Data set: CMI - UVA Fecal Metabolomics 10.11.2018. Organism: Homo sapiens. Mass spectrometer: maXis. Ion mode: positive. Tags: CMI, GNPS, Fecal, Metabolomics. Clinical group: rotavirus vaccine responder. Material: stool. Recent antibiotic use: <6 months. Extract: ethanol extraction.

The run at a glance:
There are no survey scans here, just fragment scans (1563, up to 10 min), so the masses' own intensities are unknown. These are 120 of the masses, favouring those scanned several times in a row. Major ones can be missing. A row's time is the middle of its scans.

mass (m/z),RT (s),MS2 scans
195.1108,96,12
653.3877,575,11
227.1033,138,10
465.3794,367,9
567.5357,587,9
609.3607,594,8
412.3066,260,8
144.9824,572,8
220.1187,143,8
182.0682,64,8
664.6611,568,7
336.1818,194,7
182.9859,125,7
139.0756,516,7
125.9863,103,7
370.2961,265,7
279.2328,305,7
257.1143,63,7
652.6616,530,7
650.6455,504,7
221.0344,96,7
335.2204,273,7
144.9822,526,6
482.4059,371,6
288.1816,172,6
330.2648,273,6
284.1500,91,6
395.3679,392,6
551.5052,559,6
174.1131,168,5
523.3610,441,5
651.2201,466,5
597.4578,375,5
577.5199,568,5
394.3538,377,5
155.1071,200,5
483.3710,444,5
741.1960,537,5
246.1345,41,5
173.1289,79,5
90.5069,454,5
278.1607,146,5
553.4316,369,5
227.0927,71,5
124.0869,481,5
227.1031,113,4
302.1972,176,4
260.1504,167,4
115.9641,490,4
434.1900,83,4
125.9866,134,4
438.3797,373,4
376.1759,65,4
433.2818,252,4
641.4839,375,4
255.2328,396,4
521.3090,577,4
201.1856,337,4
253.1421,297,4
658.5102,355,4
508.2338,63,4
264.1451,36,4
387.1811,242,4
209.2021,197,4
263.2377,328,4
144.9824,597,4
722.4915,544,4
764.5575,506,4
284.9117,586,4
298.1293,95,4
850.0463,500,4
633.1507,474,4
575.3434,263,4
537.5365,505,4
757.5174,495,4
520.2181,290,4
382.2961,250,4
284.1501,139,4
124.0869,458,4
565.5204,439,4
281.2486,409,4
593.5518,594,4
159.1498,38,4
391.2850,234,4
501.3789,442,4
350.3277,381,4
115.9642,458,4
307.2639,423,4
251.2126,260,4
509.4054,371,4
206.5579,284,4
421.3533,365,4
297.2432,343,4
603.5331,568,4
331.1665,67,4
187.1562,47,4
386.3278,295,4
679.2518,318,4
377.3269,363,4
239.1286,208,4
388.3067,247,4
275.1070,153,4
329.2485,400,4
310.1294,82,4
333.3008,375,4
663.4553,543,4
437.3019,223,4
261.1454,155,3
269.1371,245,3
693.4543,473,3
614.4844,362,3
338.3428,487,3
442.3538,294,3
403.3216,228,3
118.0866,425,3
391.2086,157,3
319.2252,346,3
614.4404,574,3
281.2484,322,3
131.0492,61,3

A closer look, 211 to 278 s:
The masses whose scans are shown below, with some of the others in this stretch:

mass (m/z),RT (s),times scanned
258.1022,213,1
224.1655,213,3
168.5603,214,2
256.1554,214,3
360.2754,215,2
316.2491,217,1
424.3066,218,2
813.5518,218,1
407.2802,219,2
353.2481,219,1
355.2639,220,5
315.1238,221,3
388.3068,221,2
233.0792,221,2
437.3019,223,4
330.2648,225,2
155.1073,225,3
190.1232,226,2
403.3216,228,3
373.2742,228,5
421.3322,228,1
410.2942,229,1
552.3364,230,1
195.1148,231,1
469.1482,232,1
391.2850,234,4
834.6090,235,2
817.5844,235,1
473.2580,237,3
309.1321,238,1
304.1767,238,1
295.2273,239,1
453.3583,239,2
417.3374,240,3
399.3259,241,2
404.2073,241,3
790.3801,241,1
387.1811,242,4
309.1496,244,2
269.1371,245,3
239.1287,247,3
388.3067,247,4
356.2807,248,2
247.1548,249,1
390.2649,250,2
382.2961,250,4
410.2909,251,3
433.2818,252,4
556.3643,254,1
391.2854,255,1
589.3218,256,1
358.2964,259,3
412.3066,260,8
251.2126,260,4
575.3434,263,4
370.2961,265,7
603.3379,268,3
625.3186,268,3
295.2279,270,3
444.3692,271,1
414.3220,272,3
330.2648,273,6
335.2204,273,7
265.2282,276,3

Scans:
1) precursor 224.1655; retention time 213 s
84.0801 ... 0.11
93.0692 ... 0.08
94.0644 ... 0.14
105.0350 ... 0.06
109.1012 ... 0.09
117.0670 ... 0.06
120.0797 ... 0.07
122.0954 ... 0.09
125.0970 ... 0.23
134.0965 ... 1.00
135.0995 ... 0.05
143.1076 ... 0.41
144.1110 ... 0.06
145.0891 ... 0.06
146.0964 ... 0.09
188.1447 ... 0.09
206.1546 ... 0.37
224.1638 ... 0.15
C13H22NO2+; most likely C13H21NO2 as [M+H]+. No structure assigned. (p = 0.92).
Assigned peaks:
- 84.0801 C5H10N+
- 93.0692 C7H9+
- 94.0644 C6H8N+
- 109.1012 C8H13+
- 125.0970 C8H13O+
- 134.0965 C9H12N+
- 143.1076 C8H15O2+
- 146.0964 C10H12N+
- 206.1546 C13H20NO+
- 224.1638 C13H22NO2+ (precursor)

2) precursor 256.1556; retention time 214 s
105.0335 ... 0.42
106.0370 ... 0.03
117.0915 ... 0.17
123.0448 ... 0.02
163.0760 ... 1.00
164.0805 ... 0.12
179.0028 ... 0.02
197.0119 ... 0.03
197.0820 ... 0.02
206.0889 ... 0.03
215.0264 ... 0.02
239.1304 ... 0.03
C13H22NO4+; most likely C13H18O4 as [M+NH4]+. No structure assigned. (p = 1.00). Likely class: Benzene and substituted derivatives.
Assigned peaks:
- 105.0335 C7H5O+
- 117.0915 C6H13O2+
- 163.0760 C10H11O2+
Possible structures for C13H18O4 [M+NH4]+ (probability):
- 1-(2-hydroxypropoxy)propan-2-yl benzoate, CC(O)COCC(C)OC(=O)c1ccccc1, p=28%
- 1-(1-hydroxypropan-2-yloxy)propan-2-yl benzoate, CC(CO)OCC(C)OC(=O)c1ccccc1, p=9%
- 2-(2-hydroxypropoxy)propyl benzoate, CC(O)COC(C)COC(=O)c1ccccc1, p=7%
- 2-(1-hydroxypropan-2-yloxy)propyl benzoate, CC(CO)OC(C)COC(=O)c1ccccc1, p=3%
- something else, p=53%

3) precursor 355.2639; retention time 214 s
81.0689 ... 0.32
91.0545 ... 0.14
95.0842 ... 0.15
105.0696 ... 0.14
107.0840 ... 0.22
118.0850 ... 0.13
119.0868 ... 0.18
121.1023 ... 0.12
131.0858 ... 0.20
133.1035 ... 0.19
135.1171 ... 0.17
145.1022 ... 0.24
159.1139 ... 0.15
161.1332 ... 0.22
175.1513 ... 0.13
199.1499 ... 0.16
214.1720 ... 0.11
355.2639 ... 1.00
The ion is C24H35O2+.

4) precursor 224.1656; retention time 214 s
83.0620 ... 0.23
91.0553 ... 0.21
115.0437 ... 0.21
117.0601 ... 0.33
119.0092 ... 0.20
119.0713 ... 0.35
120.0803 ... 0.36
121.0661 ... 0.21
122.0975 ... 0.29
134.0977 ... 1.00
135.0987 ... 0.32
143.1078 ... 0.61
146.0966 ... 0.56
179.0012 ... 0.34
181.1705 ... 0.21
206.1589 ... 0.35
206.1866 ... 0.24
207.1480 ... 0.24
Tentative composition C13H22NO2+.

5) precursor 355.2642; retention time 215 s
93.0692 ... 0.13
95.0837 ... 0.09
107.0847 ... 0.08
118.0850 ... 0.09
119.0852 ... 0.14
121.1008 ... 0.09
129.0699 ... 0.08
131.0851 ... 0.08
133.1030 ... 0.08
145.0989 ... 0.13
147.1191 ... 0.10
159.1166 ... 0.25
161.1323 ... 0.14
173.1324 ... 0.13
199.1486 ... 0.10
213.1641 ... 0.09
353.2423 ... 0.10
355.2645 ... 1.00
Small ions: 173.1324 C13H17+, 161.1323 C12H17+, 159.1166 C12H15+, 131.0851 C10H11+, 129.0699 C10H9+, 121.1008 C9H13+, 119.0852 C9H11+. Formula: undetermined. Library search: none.

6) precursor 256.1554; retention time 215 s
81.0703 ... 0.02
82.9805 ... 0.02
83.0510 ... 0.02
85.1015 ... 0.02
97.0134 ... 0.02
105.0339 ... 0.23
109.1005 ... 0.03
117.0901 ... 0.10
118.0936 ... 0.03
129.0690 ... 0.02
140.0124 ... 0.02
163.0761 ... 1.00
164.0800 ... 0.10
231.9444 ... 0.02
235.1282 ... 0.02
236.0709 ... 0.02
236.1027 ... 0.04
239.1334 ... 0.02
C13H22NO4+; most likely C13H18O4 as [M+NH4]+. No structure assigned. (p = 0.93). Likely class: Benzene and substituted derivatives.
Assigned peaks:
- 105.0339 C7H5O+
- 163.0761 C10H11O2+
Possible structures for C13H18O4 [M+NH4]+ (probability):
- 1-(2-hydroxypropoxy)propan-2-yl benzoate, CC(O)COCC(C)OC(=O)c1ccccc1, p=28%
- 1-(1-hydroxypropan-2-yloxy)propan-2-yl benzoate, CC(CO)OCC(C)OC(=O)c1ccccc1, p=9%
- 2-(2-hydroxypropoxy)propyl benzoate, CC(O)COC(C)COC(=O)c1ccccc1, p=7%
- 2-(1-hydroxypropan-2-yloxy)propyl benzoate, CC(CO)OC(C)COC(=O)c1ccccc1, p=3%
- something else, p=53%

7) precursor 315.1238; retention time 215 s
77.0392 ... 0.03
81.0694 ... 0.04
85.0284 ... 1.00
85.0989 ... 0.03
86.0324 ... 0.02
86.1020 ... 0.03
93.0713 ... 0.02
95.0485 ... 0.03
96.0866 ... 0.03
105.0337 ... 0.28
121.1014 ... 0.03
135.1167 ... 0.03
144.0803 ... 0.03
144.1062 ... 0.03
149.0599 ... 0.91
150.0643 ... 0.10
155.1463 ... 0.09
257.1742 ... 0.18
Tentatively Diethylene glycol dibenzoate, O=C(OCCOCCOC(=O)c1ccccc1)c1ccccc1 (C18H18O5, [M+H]+). (p = 0.61).
Assigned peaks:
- 85.0284 C4H5O2+
- 105.0337 C7H5O+
- 149.0599 C9H9O2+
Possible structures for C18H18O5 [M+H]+ (probability):
- Diethylene glycol dibenzoate, O=C(OCCOCCOC(=O)c1ccccc1)c1ccccc1, p=61%
- something else, p=39%

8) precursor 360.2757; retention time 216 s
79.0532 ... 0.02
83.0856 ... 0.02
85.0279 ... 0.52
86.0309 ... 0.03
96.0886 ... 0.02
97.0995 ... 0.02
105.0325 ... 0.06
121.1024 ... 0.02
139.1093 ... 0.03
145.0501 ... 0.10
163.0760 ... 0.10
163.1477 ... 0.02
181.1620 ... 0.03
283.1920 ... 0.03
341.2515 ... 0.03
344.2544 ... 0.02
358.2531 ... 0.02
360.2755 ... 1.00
Tentative composition C19H38NO5+. A better scan would help confirm this. (p = 0.85).
Assigned peaks:
- 83.0856 C6H11+
- 85.0279 C4H5O2+
- 145.0501 C6H9O4+
- 163.0760 C10H11O2+
- 163.1477 C12H19+
- 360.2755 C19H38NO5+ (precursor)

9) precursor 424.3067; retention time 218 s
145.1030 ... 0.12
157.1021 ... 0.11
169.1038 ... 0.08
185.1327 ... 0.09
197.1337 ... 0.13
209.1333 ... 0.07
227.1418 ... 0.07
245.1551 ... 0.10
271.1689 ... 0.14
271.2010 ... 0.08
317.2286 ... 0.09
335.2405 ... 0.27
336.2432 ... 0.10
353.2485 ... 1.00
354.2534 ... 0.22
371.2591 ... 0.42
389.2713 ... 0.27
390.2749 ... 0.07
Tentatively 7-Ketodeoxycholic acid, CC(CCC(=O)O)C1CCC2C3C(=O)CC4CC(O)CCC4(C)C3CC(O)C12C (C24H38O5, [M+NH4]+). (p = 0.64). Likely class: Steroids and steroid derivatives.
Assigned peaks:
- 157.1021 C12H13+
- 185.1327 C14H17+
- 197.1337 C15H17+
- 209.1333 C16H17+
- 353.2485 C24H33O2+
- 371.2591 C24H35O3+
Possible structures for C24H38O5 [M+NH4]+ (probability):
- 7-Ketodeoxycholic acid, CC(CCC(=O)O)C1CCC2C3C(=O)CC4CC(O)CCC4(C)C3CC(O)C12C, p=64%
- something else, p=36%

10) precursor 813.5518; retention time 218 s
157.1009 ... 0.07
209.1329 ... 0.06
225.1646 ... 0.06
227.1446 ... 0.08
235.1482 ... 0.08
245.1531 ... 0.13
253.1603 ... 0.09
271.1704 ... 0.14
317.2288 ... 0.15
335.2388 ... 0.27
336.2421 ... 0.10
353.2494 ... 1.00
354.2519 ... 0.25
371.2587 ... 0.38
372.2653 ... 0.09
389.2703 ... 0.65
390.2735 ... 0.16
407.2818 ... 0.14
Comes out with scan 9, and together they fit one molecule, C24H38O5, as [M+NH4]+ there and [2M+H]+ here. The ion is then C48H77O10+.
Assigned peaks:
- 157.1009 C12H13+
- 209.1329 C16H17+
- 225.1646 C17H21+
- 235.1482 C18H19+
- 245.1531 C16H21O2+
- 271.1704 C18H23O2+
- 335.2388 C24H31O+
- 353.2494 C24H33O2+
- 371.2587 C24H35O3+
- 389.2703 C24H37O4+

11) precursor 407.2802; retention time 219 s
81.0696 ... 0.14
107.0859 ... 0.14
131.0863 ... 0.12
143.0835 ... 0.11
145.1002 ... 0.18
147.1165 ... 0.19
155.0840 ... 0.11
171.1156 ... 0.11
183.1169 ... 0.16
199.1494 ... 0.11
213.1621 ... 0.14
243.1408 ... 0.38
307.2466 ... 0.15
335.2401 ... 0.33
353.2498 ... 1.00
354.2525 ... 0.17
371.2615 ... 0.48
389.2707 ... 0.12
Appears at about the same time as scan 9, and the two masses fit one molecule, C24H38O5, as [M+NH4]+ there and [M+H]+ here. That would make the ion C24H39O5+.

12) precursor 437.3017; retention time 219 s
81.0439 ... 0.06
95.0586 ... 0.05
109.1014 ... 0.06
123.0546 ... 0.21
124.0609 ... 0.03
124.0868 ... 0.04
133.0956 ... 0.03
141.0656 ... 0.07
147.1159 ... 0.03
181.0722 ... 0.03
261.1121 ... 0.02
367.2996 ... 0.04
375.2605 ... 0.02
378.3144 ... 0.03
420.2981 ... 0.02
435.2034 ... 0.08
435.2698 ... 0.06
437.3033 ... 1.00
Small ions: 141.0656 C6H9N2O2+, 124.0868 C6H10N3+, 109.1014 C8H13+. Formula: undetermined. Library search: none.

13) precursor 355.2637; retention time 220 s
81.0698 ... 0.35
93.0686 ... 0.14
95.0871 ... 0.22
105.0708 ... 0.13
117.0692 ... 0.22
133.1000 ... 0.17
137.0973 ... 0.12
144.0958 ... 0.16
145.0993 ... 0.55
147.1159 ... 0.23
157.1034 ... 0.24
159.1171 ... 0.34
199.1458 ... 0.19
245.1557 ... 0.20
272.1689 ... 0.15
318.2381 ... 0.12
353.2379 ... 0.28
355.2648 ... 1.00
Tentative composition C24H35O2+.

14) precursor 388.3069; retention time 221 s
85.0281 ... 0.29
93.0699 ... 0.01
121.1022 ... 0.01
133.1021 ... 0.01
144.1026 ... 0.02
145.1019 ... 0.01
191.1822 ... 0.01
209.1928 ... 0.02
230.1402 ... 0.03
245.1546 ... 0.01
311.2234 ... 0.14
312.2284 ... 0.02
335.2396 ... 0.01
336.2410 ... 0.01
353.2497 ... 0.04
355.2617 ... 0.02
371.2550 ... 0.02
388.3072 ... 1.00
acylcarnitine; CAR 14:0;O; C21H41NO5; [M+H]+.
Assigned peaks:
- 85.0281 C4H5O2+
- 121.1022 C9H13+
- 144.1026 C7H14NO2+
- 311.2234 C18H31O4+
- 388.3072 C21H42NO5+ (precursor)

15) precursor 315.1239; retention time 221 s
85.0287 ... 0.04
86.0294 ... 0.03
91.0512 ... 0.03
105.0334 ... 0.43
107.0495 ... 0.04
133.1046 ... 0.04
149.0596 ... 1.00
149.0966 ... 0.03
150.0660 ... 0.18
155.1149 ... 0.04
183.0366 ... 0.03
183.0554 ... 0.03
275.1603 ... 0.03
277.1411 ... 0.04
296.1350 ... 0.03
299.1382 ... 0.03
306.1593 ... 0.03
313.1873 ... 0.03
[M+H]+ of C18H18O5; a weak lead is Diethylene glycol dibenzoate, O=C(OCCOCCOC(=O)c1ccccc1)c1ccccc1 or something close to it. A better scan would help confirm this. (p = 0.64).
Assigned peaks:
- 85.0287 C4H5O2+
- 105.0334 C7H5O+
- 149.0596 C9H9O2+
Possible structures for C18H18O5 [M+H]+ (probability):
- Diethylene glycol dibenzoate, O=C(OCCOCCOC(=O)c1ccccc1)c1ccccc1, p=42%
- something else, p=58%

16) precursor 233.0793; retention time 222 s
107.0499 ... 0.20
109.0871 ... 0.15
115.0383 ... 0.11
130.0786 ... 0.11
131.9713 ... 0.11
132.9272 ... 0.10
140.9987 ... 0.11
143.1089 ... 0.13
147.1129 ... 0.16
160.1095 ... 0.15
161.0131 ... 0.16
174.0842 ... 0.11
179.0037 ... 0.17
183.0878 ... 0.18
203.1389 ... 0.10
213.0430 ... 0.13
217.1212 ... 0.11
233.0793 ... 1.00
Tentative composition C11H14NaO4+. A better scan would help confirm this. Much of the strong signal is not assigned to this ion.

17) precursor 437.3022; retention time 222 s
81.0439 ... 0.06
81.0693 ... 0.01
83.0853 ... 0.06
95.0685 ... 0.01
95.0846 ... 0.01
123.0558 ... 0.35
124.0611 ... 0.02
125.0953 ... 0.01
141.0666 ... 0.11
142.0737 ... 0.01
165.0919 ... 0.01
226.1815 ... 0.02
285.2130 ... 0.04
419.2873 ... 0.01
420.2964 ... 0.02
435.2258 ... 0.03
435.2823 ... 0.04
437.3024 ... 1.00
Tentative composition C24H41N2O5+. (p = 0.53).
Assigned peaks:
- 81.0439 C4H5N2+
- 83.0853 C6H11+
- 123.0558 C6H7N2O+
- 141.0666 C6H9N2O2+
- 437.3024 C24H41N2O5+ (precursor)

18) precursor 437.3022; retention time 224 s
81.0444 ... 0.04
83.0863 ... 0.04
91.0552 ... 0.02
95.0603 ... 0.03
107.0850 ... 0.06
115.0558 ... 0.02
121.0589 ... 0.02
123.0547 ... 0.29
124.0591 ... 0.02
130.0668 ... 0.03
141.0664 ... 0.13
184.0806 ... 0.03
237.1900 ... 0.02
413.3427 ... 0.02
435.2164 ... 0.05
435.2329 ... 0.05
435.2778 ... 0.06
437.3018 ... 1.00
Small ions: 141.0664 C6H9N2O2+, 107.0850 C8H11+, 95.0603 C5H7N2+, 83.0863 C6H11+, 81.0444 C4H5N2+. Formula: undetermined. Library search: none.

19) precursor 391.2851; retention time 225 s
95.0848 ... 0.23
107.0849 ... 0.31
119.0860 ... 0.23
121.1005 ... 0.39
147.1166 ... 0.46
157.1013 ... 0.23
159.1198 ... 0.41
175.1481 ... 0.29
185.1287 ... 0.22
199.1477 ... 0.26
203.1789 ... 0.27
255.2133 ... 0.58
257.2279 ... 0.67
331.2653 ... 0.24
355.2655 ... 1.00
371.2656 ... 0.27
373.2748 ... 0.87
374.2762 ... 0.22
The ion is C24H39O4+.

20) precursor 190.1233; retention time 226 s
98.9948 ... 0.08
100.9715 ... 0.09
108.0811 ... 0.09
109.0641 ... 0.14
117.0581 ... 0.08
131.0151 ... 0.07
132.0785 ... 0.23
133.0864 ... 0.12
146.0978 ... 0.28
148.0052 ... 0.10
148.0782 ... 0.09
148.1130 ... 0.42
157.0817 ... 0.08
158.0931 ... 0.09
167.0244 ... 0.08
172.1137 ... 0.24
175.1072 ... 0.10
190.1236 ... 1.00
Tentative composition C12H16NO+.

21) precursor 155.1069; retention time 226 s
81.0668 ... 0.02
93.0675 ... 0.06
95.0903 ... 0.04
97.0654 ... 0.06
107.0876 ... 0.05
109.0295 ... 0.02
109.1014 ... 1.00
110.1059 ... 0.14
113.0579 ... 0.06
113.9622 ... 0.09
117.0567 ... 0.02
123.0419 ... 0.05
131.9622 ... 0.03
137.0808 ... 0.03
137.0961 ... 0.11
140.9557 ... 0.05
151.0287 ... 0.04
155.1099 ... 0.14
C9H15O2+; most likely C9H14O2 as [M+H]+. No structure assigned. A better scan would help confirm this. (p = 0.91).
Assigned peaks:
- 97.0654 C6H9O+
- 109.1014 C8H13+
- 137.0961 C9H13O+

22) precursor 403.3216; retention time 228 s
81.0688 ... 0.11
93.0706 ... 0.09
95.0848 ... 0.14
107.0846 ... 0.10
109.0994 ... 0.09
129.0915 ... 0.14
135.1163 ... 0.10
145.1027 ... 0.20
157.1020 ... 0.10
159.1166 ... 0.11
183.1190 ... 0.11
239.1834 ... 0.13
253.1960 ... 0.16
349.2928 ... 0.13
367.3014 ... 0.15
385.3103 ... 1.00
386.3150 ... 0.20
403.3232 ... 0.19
The ion is C26H43O3+. A better scan would help confirm this. (p = 0.97).
Assigned peaks:
- 93.0706 C7H9+
- 95.0848 C7H11+
- 129.0915 C7H13O2+
- 135.1163 C10H15+
- 157.1020 C12H13+
- 159.1166 C12H15+
- 367.3014 C26H39O+
- 385.3103 C26H41O2+
- 403.3232 C26H43O3+ (precursor)

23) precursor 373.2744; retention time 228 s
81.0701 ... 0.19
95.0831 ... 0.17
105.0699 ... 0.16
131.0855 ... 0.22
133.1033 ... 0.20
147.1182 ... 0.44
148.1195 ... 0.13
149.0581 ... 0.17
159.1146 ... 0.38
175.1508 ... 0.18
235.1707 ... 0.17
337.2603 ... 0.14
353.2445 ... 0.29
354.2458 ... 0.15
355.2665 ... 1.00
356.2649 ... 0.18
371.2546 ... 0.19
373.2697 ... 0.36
The ion is C24H37O3+.

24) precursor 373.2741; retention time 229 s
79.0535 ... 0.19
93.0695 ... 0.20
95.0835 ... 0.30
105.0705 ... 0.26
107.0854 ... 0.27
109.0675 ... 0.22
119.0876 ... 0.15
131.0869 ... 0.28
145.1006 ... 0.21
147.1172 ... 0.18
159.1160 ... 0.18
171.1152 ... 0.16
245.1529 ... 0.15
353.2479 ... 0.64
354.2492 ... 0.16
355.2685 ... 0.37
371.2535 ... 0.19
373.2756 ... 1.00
The ion is C24H37O3+.

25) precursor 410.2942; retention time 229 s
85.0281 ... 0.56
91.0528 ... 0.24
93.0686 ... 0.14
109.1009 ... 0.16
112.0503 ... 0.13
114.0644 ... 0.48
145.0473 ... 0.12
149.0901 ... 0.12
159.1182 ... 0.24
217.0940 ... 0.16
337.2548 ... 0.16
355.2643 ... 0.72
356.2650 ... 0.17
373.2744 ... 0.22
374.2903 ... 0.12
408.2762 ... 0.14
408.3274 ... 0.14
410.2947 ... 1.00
Small ions: 112.0503 C4H6N3O+, 109.1009 C8H13+, 85.0281 C4H5O2+. Formula: undetermined. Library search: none.

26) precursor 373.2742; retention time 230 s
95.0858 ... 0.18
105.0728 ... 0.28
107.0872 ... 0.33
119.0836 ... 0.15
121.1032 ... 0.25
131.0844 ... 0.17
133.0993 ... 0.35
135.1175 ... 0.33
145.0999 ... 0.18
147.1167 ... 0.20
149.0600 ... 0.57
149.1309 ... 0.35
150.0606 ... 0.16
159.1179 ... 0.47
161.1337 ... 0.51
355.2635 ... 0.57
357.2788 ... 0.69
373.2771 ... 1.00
Mass differences fit H2O to 355.2635. Ranked ion formulas (unconfirmed): C24H37O3+ 0.92. Under C24H37O3+: fragments: 355.2635 C24H35O2+, 161.1337 C12H17+, 159.1179 C12H15+, 149.0600 C9H9O2+, 147.1167 C11H15+, 135.1175 C10H15+, 95.0858 C7H11+. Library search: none.

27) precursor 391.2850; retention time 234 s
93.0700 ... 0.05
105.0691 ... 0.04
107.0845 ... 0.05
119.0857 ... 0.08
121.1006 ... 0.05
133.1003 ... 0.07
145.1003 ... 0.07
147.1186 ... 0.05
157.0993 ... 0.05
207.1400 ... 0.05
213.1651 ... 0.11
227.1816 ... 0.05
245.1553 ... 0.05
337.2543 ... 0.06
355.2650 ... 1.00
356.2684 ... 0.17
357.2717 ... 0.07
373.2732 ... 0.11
The ion is C24H39O4+. (p = 0.98). Likely class: Steroids and steroid derivatives. A better scan would help confirm this.
Assigned peaks:
- 93.0700 C7H9+
- 105.0691 C8H9+
- 119.0857 C9H11+
- 121.1006 C9H13+
- 337.2543 C24H33O+
- 355.2650 C24H35O2+
- 373.2732 C24H37O3+

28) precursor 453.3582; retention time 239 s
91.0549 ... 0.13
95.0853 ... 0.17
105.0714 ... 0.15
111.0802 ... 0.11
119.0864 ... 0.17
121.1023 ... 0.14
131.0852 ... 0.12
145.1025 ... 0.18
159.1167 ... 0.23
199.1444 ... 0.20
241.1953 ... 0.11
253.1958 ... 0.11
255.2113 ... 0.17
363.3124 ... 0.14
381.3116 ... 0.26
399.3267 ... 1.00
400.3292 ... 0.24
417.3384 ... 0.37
The ion is C27H49O5+. (p = 1.00).
Assigned peaks:
- 91.0549 C7H7+
- 95.0853 C7H11+
- 111.0802 C7H11O+
- 119.0864 C9H11+
- 131.0852 C10H11+
- 159.1167 C12H15+
- 241.1953 C18H25+
- 363.3124 C20H43O5+
- 399.3267 C27H43O2+
- 417.3384 C27H45O3+

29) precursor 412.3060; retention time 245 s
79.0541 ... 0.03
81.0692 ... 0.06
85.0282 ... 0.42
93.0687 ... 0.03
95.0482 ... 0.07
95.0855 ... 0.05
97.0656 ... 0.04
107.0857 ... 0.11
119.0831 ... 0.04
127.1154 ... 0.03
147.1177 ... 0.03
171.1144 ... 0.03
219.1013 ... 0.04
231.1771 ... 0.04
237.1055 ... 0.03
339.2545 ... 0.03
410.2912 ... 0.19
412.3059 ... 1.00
The ion is C23H42NO5+. (p = 0.94).
Assigned peaks:
- 79.0541 C6H7+
- 81.0692 C6H9+
- 85.0282 C4H5O2+
- 95.0855 C7H11+
- 97.0656 C6H9O+
- 107.0857 C8H11+
- 147.1177 C11H15+
- 219.1013 C13H15O3+
- 339.2545 C20H35O4+
- 412.3059 C23H42NO5+ (precursor)

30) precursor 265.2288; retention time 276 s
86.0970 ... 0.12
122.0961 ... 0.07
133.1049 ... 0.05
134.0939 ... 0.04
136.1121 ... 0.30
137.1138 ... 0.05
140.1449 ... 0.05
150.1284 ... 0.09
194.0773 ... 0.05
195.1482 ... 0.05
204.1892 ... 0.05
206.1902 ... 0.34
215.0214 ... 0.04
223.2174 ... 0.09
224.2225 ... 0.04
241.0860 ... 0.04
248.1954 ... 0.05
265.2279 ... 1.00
Mass differences fit C2H2O to 223.2174. Small ions: 150.1284 C10H16N+, 136.1121 C9H14N+, 122.0961 C8H12N+, 86.0970 C5H12N+. Ranked ion formulas (unconfirmed): C16H29N2O+ 0.37. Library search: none.

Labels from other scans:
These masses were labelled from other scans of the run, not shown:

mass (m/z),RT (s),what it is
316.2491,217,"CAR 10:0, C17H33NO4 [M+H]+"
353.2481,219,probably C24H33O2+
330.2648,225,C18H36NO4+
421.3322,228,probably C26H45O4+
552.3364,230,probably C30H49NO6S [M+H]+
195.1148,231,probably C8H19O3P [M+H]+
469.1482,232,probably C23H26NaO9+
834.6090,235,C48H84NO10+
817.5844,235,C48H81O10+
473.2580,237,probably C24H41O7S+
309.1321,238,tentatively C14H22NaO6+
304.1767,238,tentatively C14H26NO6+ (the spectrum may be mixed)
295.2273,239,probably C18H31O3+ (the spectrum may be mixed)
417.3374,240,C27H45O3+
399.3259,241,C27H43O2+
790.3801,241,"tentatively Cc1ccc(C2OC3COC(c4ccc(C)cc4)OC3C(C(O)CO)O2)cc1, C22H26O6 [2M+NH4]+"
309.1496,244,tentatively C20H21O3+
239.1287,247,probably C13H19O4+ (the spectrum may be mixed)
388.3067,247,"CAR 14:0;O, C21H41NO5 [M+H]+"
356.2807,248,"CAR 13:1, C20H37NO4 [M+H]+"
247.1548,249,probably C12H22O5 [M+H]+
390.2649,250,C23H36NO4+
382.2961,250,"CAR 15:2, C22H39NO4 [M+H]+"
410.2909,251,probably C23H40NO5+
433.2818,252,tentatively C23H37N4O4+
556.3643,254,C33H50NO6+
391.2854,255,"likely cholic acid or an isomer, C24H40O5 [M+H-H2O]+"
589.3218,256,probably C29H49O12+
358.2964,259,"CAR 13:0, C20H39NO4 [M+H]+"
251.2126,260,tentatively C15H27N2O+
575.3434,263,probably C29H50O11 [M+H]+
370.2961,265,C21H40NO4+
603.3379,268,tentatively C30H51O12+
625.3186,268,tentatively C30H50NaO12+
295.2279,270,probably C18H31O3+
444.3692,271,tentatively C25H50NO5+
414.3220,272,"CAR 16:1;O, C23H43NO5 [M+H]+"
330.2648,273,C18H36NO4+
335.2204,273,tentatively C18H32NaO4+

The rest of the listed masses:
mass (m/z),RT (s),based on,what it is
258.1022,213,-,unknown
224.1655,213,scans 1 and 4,probably C13H21NO2 [M+H]+
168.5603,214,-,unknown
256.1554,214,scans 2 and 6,probably C13H18O4 [M+NH4]+
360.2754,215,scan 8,tentatively C19H38NO5+
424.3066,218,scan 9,"tentatively 7-Ketodeoxycholic acid, C24H38O5 [M+NH4]+"
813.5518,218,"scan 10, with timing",probably [2M+H]+ of the molecule that gives 424.3066 (tentatively 7-Ketodeoxycholic acid)
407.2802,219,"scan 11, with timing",probably [M+H]+ of the molecule that gives 424.3066 (tentatively 7-Ketodeoxycholic acid)
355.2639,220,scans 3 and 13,probably C24H35O2+
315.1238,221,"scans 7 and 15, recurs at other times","tentatively Diethylene glycol dibenzoate, C18H18O5 [M+H]+, usually a lab contaminant (perhaps background, or a peak's tail)"
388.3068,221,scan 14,"CAR 14:0;O, C21H41NO5 [M+H]+"
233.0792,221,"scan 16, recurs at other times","tentatively C11H14NaO4+ (the spectrum may be mixed) (perhaps background, or a peak's tail)"
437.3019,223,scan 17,tentatively C24H41N2O5+
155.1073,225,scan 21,probably C9H14O2 [M+H]+
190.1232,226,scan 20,tentatively C12H16NO+
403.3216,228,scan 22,probably C26H43O3+
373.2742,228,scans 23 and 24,probably C24H37O3+
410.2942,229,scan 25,unknown
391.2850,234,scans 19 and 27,probably C24H39O4+
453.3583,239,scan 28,C27H49O5+
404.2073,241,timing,probably [M+NH4]+ of the molecule that gives 790.3801 (C22H26O6)
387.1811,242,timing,probably [M+H]+ of the molecule that gives 790.3801 (C22H26O6)
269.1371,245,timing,probably [M+Na]+ of the molecule that gives 247.1548 (C12H22O5)
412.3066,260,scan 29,C23H42NO5+
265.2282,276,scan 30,unknown

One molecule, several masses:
- At 218 s, 3 masses probably come from one molecule, tentatively 7-Ketodeoxycholic acid (C24H38O5): 424.3066 [M+NH4]+, 407.2802 [M+H]+ and 813.5518 [2M+H]+.
- At 241 s, 3 masses probably come from one molecule, tentatively Cc1ccc(C2OC3COC(c4ccc(C)cc4)OC3C(C(O)CO)O2)cc1 (C22H26O6): 790.3801 [2M+NH4]+, 387.1811 [M+H]+ and 404.2073 [M+NH4]+.
- At 249 s, 2 masses probably come from one molecule, C12H22O5: 247.1548 [M+H]+ and 269.1371 [M+Na]+.